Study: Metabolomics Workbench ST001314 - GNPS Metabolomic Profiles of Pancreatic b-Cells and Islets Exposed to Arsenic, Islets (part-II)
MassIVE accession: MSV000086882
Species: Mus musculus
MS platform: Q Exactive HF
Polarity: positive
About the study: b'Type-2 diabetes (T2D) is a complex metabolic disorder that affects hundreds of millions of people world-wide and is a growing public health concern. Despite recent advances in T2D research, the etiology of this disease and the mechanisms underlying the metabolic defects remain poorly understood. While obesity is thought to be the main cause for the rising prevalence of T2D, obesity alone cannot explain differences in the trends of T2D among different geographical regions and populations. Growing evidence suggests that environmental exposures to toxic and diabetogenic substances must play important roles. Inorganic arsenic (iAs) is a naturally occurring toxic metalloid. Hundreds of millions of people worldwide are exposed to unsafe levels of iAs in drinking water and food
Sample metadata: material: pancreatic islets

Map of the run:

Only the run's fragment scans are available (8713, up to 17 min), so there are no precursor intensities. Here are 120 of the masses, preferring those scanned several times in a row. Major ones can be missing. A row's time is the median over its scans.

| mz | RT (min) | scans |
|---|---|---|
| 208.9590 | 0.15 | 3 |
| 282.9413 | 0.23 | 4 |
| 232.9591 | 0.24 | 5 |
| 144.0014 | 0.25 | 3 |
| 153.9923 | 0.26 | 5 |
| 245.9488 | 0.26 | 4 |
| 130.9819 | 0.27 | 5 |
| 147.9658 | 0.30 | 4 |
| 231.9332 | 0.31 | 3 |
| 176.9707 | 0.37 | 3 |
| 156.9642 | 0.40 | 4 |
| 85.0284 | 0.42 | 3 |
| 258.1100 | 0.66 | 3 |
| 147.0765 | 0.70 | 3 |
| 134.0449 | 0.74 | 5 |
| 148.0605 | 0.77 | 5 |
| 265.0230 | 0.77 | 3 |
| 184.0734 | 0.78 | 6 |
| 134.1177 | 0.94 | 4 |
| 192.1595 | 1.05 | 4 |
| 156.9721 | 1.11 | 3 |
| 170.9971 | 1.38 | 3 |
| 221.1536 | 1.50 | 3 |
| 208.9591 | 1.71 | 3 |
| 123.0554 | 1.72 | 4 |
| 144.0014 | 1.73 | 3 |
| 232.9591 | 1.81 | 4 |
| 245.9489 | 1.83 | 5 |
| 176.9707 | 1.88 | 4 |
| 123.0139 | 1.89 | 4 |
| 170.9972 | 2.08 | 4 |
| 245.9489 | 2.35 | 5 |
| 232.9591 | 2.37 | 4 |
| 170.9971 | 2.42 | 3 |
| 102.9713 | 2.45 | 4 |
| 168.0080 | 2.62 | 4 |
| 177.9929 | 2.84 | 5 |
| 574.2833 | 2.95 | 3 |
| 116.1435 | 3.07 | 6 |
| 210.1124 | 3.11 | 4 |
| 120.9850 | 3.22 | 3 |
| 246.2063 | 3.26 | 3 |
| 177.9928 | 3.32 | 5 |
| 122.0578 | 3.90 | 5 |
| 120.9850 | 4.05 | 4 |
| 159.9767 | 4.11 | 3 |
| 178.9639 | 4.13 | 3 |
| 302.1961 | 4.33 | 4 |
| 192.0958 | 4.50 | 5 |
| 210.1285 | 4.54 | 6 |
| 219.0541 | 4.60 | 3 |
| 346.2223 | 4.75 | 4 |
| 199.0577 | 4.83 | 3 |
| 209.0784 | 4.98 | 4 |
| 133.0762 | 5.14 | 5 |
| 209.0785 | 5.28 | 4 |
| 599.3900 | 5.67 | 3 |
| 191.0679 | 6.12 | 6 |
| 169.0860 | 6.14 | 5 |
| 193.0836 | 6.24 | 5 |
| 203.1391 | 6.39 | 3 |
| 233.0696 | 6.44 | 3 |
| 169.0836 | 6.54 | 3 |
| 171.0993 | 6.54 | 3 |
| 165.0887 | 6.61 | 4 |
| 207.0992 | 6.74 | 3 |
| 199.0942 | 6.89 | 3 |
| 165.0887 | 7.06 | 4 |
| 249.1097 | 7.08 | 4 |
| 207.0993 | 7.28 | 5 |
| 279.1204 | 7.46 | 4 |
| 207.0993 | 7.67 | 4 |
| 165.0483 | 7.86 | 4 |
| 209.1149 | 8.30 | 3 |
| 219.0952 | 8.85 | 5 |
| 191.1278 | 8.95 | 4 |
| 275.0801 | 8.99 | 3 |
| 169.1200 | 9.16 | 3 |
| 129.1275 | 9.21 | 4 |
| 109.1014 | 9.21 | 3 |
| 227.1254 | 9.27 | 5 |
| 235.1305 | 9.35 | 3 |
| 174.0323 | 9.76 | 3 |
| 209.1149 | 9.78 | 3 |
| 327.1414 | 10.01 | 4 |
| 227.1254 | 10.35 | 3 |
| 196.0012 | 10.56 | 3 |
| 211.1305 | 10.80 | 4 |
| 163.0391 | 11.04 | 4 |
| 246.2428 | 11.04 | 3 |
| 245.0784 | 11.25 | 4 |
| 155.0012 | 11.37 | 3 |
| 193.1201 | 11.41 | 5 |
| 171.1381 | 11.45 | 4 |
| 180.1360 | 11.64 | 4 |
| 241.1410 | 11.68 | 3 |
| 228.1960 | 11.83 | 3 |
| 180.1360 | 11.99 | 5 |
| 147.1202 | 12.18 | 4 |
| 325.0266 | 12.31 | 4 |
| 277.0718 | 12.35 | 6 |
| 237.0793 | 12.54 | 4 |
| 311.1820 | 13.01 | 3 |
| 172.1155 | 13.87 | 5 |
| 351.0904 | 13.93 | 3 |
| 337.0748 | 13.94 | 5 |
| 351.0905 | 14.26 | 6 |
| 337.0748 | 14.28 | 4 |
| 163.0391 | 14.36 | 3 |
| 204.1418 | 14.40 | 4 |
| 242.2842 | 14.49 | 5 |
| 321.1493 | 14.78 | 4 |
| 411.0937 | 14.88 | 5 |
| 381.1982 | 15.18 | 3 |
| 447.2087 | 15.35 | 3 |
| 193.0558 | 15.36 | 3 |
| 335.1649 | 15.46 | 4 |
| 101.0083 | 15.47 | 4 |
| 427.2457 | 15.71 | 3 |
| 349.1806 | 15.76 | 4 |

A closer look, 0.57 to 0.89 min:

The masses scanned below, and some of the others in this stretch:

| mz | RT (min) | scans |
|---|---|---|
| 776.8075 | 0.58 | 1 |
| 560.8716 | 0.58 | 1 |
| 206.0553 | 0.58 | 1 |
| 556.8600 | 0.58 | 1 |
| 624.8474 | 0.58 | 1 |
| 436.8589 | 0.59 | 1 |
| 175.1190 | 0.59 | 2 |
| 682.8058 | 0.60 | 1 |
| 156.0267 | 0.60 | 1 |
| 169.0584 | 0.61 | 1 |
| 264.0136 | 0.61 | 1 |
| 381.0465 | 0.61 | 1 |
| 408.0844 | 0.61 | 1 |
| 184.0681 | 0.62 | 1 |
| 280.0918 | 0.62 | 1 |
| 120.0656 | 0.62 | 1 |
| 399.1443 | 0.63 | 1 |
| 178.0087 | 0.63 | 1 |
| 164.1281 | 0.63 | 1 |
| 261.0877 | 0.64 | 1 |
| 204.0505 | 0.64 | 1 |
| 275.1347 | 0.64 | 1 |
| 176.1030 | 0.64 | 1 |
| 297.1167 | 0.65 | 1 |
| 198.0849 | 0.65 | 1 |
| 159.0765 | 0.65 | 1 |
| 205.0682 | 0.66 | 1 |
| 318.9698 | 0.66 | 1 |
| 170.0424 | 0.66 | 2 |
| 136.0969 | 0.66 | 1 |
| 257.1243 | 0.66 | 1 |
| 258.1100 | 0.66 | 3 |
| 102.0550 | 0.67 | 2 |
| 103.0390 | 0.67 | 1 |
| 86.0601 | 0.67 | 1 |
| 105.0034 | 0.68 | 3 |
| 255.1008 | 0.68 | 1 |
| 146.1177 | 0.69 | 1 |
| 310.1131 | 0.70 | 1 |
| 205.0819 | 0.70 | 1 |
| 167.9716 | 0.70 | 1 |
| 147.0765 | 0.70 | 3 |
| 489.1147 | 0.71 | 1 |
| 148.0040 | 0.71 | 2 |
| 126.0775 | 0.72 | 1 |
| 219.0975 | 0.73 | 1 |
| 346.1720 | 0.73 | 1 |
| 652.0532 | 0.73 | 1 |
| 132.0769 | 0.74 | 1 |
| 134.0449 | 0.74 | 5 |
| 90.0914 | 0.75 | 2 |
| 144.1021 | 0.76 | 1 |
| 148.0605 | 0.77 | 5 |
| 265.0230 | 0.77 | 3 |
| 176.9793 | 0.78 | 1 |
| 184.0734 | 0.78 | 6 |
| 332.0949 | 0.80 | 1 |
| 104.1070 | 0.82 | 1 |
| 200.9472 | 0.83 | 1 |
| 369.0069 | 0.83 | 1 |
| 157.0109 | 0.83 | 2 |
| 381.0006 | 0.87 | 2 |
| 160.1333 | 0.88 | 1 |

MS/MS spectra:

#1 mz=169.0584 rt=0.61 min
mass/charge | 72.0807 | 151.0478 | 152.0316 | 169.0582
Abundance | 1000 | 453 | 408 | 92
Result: Tentatively Glutamine, NC(=O)CCC(N)C(=O)O (C5H10N2O3, [M+Na]+). Class: Carboxylic acids and derivatives.
Peaks: 72.0807 C4H10N+ (loss of CNNaO3); 151.0478 C5H8N2NaO2+ (loss of H2O); 152.0316 C5H7NNaO3+ (loss of NH3); 169.0582 precursor
Chance of each structure for C5H10N2O3 [M+Na]+: Glutamine, NC(=O)CCC(N)C(=O)O 68%; Isoglutamine, NC(=O)C(N)CCC(=O)O 4%; something else 28%

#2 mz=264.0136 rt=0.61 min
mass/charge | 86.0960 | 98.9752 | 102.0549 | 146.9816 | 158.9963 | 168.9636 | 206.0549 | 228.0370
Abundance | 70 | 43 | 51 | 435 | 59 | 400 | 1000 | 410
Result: Mass differences fit HCl to 228.0370.

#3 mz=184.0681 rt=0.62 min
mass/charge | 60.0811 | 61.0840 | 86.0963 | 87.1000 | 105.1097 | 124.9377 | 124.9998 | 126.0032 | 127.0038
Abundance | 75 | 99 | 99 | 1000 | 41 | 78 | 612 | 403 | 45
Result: No annotation.

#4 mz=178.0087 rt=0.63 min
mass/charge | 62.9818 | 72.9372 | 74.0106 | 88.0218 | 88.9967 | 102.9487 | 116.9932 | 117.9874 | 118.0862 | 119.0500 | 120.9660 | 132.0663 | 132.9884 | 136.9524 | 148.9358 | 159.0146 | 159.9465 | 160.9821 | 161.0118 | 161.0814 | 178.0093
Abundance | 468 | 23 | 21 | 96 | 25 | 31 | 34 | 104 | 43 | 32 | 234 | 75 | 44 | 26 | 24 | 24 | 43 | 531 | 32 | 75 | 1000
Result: Reads as inorganic or metal-containing ion.

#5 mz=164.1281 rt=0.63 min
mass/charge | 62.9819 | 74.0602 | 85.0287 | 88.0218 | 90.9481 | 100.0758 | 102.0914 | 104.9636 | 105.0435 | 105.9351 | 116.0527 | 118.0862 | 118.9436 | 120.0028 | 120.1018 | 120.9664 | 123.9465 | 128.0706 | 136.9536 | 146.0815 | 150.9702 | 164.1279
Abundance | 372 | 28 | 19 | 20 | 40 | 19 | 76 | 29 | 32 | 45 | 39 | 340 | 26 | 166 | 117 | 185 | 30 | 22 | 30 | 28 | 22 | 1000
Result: Ion C7H18NO3+, likely [M]+ of C7H18NO3; structure open.

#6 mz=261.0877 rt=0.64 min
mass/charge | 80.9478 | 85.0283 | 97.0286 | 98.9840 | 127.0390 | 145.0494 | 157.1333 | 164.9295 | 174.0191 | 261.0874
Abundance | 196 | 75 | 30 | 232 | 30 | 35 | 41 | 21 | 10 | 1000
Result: Not annotated.

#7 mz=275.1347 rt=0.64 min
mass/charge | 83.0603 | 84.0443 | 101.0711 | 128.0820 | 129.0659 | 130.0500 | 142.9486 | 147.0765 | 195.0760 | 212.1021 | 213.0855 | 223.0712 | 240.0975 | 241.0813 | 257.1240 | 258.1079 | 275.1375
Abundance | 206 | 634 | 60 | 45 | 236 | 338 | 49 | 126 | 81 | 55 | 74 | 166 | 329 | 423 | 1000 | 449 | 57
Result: [M+H]+ of C10H18N4O5; a weak lead is H-Gln-Gln-OH, NC(=O)CCC(N)C(=O)NC(CCC(N)=O)C(=O)O or something close to it.
Peaks: 83.0603 C4H7N2+; 84.0443 C4H6NO+; 101.0711 C4H9N2O+; 128.0820 C5H10N3O+; 129.0659 C5H9N2O2+; 130.0500 C5H8NO3+; 147.0765 C5H11N2O3+; 195.0760 C9H11N2O3+; 212.1021 C9H14N3O3+ (loss of CH5NO2); 240.0975 C10H14N3O4+ (loss of H2O + NH3); 257.1240 C10H17N4O4+ (loss of H2O); 258.1079 C10H16N3O5+ (loss of NH3); 275.1375 precursor
Chance of each structure for C10H18N4O5 [M+H]+: H-Gln-Gln-OH, NC(=O)CCC(N)C(=O)NC(CCC(N)=O)C(=O)O 42%; something else 58%

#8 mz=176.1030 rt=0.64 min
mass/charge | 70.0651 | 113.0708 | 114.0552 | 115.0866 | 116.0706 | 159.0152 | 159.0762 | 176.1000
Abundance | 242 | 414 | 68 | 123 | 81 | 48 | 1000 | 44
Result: Putatively Citrulline (C6H13N3O3, [M+H]+): NC(=O)NCCCC(N)C(=O)O.
Peaks: 70.0651 C4H8N+; 113.0708 C5H9N2O+ (loss of CH5NO2); 114.0552 C5H8NO2+ (loss of CH6N2O); 115.0866 C5H11N2O+ (loss of CH3NO2); 116.0706 C5H10NO2+ from *CCCC(N)C(=O)O; 159.0762 C6H11N2O3+ (loss of NH3)

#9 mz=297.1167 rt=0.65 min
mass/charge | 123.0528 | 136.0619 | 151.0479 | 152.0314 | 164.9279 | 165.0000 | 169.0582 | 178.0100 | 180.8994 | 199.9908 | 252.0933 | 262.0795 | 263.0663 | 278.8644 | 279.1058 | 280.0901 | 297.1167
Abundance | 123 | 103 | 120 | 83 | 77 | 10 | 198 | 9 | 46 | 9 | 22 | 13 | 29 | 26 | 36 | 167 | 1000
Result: Elutes with scan 7, and the two masses fit one molecule, C10H18N4O5, as [M+H]+ there and [M+Na]+ here. The ion is then C10H18N4NaO5+.
Peaks: 123.0528 C4H8N2NaO+; 151.0479 C5H8N2NaO2+; 152.0314 C5H7NNaO3+; 169.0582 C5H10N2NaO3+; 178.0100 C6H5NNaO4+; 279.1058 C10H16N4NaO4+ (loss of H2O); 280.0901 C10H15N3NaO5+ (loss of NH3); 297.1167 precursor
Chance of each structure for C10H18N4O5 [M+Na]+: H-Gln-Gln-OH, NC(=O)CCC(N)C(=O)NC(CCC(N)=O)C(=O)O 49%; NC(=O)CCC(NC(=O)CCC(N)C(N)=O)C(=O)O (in silico) 3%; something else 48%

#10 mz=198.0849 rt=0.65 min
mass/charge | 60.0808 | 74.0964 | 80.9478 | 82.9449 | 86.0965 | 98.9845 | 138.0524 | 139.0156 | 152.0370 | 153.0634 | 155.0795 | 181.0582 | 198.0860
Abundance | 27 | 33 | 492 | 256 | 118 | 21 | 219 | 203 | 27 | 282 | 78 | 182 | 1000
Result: Comes out with scan 8, and the two masses fit one molecule, C6H13N3O3, as [M+H]+ there and [M+Na]+ here. [M+Na]+ of C6H13N3O3: Citrulline, NC(=O)NCCCC(N)C(=O)O.

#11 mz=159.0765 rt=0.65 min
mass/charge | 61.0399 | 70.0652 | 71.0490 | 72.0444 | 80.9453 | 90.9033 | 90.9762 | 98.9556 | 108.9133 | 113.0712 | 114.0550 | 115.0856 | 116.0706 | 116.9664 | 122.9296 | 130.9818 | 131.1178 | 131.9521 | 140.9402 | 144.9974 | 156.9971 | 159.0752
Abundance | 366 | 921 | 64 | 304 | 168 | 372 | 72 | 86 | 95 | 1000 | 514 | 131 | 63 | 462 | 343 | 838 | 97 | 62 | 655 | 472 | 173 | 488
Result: Elutes with scan 8, and the two masses fit one molecule, C6H13N3O3, as [M+H]+ there and [M+H-NH3]+ here. That would make the ion C6H11N2O3+.

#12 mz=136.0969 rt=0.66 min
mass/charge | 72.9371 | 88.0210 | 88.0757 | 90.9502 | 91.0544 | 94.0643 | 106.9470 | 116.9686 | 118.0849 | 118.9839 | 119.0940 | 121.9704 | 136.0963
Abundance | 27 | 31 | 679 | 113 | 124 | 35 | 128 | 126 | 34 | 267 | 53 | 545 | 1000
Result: Tentative composition C5H14NO3+.

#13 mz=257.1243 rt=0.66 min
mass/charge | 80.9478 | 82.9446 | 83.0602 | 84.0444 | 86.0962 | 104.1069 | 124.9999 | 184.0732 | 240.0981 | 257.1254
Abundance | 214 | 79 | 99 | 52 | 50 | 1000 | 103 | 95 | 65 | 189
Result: The ion is C10H17N4O4+. This ion alone may not settle the call.
Peaks: 83.0602 C4H7N2+; 84.0444 C4H6NO+; 86.0962 C5H12N+; 104.1069 C5H14NO+; 240.0981 C10H14N3O4+ (loss of NH3); 257.1254 precursor

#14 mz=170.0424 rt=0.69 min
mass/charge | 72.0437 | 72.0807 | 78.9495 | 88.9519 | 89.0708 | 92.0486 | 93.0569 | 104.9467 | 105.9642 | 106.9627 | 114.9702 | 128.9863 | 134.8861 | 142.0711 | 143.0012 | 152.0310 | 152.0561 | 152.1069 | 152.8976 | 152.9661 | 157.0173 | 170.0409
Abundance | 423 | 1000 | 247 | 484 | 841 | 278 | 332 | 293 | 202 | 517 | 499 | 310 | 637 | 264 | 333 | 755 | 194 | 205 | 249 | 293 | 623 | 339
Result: Tentative composition C5H9NNaO4+.

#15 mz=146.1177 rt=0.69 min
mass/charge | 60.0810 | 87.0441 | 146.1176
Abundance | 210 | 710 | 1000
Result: Tentatively Deoxycarnitine, C[N+](C)(C)CCCC(=O)O (C7H16NO2, [M]+).
Peaks: 60.0810 C3H10N+ (loss of C4H6O2); 87.0441 C4H7O2+ (loss of C3H9N); 146.1176 precursor
Chance of each structure for C7H16NO2 [M]+: Deoxycarnitine, C[N+](C)(C)CCCC(=O)O 61%; Acetylcholine, CC(=O)OCC[N+](C)(C)C 10%; something else 29%

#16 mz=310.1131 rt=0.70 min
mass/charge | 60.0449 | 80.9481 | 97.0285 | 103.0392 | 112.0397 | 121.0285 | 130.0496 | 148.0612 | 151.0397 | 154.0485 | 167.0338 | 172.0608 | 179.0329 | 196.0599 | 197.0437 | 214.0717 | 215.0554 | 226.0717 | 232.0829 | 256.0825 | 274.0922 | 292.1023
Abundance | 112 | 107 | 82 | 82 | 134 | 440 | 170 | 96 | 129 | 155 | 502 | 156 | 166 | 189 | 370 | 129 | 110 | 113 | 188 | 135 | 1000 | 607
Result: Putatively N-acetylneuraminate (C11H19NO9, [M+H]+): CC(=O)NC1C(O)CC(O)(C(=O)O)OC1C(O)C(O)CO Could also be Aceneuramic acid (CC(=O)NC(C(O)CC(=O)C(=O)O)C(O)C(O)C(O)CO).
Peaks: 60.0449 C2H6NO+; 103.0392 C4H7O3+; 112.0397 C5H6NO2+; 121.0285 C7H5O2+; 130.0496 C5H8NO3+; 151.0397 C8H7O3+; 167.0338 C8H7O4+; 172.0608 C7H10NO4+; 179.0329 C9H7O4+; 196.0599 C9H10NO4+; 197.0437 C9H9O5+; 214.0717 C9H12NO5+; 215.0554 C9H11O6+; 226.0717 C10H12NO5+; 274.0922 C11H16NO7+ (loss of 2 H2O); 292.1023 C11H18NO8+ (loss of H2O)

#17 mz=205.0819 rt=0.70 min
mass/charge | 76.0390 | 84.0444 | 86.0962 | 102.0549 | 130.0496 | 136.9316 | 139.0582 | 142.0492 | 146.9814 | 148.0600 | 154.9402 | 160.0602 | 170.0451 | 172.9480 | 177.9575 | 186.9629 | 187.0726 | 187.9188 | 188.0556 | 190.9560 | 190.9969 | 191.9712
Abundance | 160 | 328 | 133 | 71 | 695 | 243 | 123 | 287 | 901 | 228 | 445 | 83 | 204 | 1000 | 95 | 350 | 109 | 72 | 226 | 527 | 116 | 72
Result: Tentative composition C7H13N2O5+. The call may need more than this one scan. Much of the strong signal is not assigned to this ion.

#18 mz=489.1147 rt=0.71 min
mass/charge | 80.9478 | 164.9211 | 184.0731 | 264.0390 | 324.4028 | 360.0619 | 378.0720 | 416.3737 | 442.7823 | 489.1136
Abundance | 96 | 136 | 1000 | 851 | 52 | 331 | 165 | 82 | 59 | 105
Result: The ion is C14H27N4O11P2+. Class: Pyrimidine nucleotides.
Peaks: 184.0731 C5H15NO4P+; 264.0390 C5H16NO7P2+; 378.0720 C10H22NO10P2+; 489.1136 precursor

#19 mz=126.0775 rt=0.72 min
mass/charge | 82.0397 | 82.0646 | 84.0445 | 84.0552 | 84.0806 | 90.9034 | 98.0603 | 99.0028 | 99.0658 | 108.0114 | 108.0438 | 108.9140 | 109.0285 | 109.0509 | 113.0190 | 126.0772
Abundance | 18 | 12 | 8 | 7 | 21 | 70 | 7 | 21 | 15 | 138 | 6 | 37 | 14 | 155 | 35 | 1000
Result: Ion C4H8N5+, likely [M+H]+ of C4H7N5; structure open.

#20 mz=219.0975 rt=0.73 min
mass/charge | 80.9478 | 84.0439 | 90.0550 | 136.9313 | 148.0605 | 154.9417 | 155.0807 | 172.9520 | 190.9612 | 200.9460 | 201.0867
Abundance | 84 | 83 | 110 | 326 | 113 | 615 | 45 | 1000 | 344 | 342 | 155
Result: Reads as inorganic or metal-containing ion.

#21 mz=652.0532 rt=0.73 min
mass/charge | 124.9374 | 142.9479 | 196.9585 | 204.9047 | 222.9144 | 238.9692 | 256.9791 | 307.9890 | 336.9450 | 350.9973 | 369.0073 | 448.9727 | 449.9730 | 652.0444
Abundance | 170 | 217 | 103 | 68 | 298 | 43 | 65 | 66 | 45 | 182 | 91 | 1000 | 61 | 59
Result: Reads as inorganic or metal-containing ion.

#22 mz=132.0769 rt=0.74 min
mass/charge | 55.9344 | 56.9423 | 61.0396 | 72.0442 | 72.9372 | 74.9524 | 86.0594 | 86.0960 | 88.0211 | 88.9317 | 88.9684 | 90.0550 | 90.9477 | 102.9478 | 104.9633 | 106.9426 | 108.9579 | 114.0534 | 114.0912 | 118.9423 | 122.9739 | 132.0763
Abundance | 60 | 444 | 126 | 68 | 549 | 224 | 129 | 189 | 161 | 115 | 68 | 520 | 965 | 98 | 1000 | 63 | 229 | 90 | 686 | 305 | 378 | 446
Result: The ion is C4H10N3O2+. Much of the strong signal is not assigned to this ion.

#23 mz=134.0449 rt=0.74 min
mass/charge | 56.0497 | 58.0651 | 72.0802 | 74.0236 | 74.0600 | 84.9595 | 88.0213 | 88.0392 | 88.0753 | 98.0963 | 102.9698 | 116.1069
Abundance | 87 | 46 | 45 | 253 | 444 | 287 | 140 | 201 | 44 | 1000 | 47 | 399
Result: The ion is C4H8NO4+. Much of the strong signal is not assigned to this ion.

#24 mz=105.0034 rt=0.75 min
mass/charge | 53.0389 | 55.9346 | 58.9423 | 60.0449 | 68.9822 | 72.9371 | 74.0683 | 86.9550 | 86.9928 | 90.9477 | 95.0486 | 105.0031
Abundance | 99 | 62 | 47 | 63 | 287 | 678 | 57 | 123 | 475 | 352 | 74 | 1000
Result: Mass differences fit H2O to 86.9928, 2 H2O to 68.9822.

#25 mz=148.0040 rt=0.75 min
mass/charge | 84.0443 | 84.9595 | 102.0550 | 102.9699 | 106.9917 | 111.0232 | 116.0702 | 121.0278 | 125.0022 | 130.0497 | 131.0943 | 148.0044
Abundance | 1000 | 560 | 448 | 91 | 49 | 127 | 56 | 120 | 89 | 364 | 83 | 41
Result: Tentative composition C2H7NNaO3S+. This ion alone may not settle the call. Much of the strong signal is not assigned to this ion.

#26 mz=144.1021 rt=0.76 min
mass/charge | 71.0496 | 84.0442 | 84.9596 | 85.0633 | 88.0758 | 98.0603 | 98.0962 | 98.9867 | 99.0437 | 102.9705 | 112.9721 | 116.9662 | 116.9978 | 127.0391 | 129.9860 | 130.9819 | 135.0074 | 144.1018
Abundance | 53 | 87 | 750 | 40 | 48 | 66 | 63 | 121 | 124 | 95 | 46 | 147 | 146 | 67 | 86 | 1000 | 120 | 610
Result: Tentative composition C7H14NO2+. This ion alone may not settle the call. Much of the strong signal is not assigned to this ion.

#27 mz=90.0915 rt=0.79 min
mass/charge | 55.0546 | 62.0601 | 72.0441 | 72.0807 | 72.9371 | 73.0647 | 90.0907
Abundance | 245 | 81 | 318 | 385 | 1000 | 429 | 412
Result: Ion C4H12NO+, likely [M+H]+ of C4H11NO; structure open.

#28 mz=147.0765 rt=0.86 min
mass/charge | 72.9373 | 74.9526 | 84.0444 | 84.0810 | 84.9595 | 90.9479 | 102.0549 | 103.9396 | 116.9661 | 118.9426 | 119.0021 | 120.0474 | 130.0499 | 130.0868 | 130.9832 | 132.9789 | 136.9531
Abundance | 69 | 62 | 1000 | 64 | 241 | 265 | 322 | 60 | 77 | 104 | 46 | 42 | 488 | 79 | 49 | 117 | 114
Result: Tentatively Glutamine, NC(=O)CCC(N)C(=O)O (C5H10N2O3, [M+H]+). Class: Carboxylic acids and derivatives.
Peaks: 84.0444 C4H6NO+ (loss of CH5NO2); 102.0549 C4H8NO2+ (loss of CH3NO); 130.0499 C5H8NO3+ (loss of NH3)
Chance of each structure for C5H10N2O3 [M+H]+: Glutamine, NC(=O)CCC(N)C(=O)O 55%; Isoglutamine, NC(=O)C(N)CCC(=O)O 5%; something else 40%

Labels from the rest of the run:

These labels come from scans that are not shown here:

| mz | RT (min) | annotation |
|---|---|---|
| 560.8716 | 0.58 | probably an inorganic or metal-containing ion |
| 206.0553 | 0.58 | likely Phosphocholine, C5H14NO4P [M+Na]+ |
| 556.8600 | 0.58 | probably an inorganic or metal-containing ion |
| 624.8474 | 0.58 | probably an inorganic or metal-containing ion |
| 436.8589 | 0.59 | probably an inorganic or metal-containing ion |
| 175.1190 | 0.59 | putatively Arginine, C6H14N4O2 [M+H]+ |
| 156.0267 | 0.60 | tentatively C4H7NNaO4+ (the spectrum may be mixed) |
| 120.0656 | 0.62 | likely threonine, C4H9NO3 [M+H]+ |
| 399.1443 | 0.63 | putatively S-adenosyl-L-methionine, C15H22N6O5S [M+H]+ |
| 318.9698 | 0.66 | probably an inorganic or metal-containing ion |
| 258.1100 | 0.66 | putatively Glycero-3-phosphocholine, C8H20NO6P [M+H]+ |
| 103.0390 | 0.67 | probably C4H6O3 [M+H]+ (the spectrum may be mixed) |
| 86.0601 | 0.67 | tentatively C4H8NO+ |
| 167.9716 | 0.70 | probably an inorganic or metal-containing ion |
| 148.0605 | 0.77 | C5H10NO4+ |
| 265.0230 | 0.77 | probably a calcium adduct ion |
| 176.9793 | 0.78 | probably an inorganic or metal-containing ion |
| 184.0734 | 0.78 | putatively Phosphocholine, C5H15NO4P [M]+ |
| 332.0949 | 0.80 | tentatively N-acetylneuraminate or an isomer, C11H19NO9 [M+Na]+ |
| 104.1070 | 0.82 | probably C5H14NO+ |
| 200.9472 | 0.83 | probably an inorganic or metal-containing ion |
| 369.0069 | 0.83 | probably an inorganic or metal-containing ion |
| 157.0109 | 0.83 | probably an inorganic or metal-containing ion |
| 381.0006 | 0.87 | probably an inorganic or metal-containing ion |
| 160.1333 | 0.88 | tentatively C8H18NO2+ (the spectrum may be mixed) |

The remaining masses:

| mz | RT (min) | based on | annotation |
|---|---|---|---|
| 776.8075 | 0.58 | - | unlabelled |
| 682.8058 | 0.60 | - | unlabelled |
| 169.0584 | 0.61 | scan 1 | tentatively Glutamine, C5H10N2O3 [M+Na]+ |
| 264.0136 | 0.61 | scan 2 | unlabelled |
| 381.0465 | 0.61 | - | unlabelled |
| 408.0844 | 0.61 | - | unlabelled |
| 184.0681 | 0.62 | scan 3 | unlabelled |
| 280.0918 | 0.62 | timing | probably [M+Na]+ of the molecule that gives 258.1100 (putatively Glycero-3-phosphocholine) |
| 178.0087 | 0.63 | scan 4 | probably an inorganic or metal-containing ion |
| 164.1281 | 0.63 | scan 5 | probably C7H18NO3 [M]+ |
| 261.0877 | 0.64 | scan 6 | unlabelled |
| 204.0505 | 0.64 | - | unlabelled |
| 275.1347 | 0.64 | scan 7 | tentatively H-Gln-Gln-OH or an isomer, C10H18N4O5 [M+H]+ |
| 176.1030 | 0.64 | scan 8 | putatively Citrulline, C6H13N3O3 [M+H]+ |
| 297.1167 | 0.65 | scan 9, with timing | probably [M+Na]+ of the molecule that gives 275.1347 (tentatively H-Gln-Gln-OH or an isomer) |
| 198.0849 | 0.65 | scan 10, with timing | probably [M+Na]+ of the molecule that gives 176.1030 (putatively Citrulline) |
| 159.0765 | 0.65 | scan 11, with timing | probably [M+H-NH3]+ of the molecule that gives 176.1030 (putatively Citrulline) |
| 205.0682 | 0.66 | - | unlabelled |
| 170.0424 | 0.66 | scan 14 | tentatively C5H9NNaO4+ |
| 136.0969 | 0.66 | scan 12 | tentatively C5H14NO3+ |
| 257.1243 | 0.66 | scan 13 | probably C10H17N4O4+ |
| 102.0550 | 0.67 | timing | probably [M+H-H2O]+ of the molecule that gives 120.0656 (likely threonine) |
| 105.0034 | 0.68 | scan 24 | unlabelled |
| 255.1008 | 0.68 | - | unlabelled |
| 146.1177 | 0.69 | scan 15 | tentatively Deoxycarnitine, C7H16NO2 [M]+ |
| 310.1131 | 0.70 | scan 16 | putatively N-acetylneuraminate or an isomer, C11H19NO9 [M+H]+ |
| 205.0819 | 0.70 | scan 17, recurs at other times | tentatively C7H13N2O5+ (the spectrum may be mixed) (perhaps background, or a peak's tail) |
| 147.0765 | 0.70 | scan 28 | tentatively Glutamine, C5H10N2O3 [M+H]+ |
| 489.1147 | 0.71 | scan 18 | C14H27N4O11P2+ |
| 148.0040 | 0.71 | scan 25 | tentatively C2H7NNaO3S+ (the spectrum may be mixed) |
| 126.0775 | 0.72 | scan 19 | probably C4H7N5 [M+H]+ |
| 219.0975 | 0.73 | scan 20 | probably an inorganic or metal-containing ion |
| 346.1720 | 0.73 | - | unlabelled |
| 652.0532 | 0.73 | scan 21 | probably an inorganic or metal-containing ion |
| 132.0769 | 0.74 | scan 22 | probably C4H10N3O2+ (the spectrum may be mixed) |
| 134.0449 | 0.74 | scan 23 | probably C4H8NO4+ (the spectrum may be mixed) |
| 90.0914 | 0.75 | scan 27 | probably C4H11NO [M+H]+ |
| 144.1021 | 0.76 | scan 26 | tentatively C7H14NO2+ (the spectrum may be mixed) |

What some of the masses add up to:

- At 0.62 min, 2 masses probably come from one molecule, likely threonine (C4H9NO3): 120.0656 [M+H]+ and 102.0550 [M+H-H2O]+.
- At 0.64 min, 2 masses probably come from one molecule, tentatively H-Gln-Gln-OH or an isomer (C10H18N4O5): 275.1347 [M+H]+ and 297.1167 [M+Na]+.
- At 0.64 min, 3 masses probably come from one molecule, putatively Citrulline (C6H13N3O3): 176.1030 [M+H]+, 198.0849 [M+Na]+ and 159.0765 [M+H-NH3]+.
- At 0.66 min, 2 masses probably come from one molecule, putatively Glycero-3-phosphocholine (C8H20NO6P): 258.1100 [M+H]+ and 280.0918 [M+Na]+.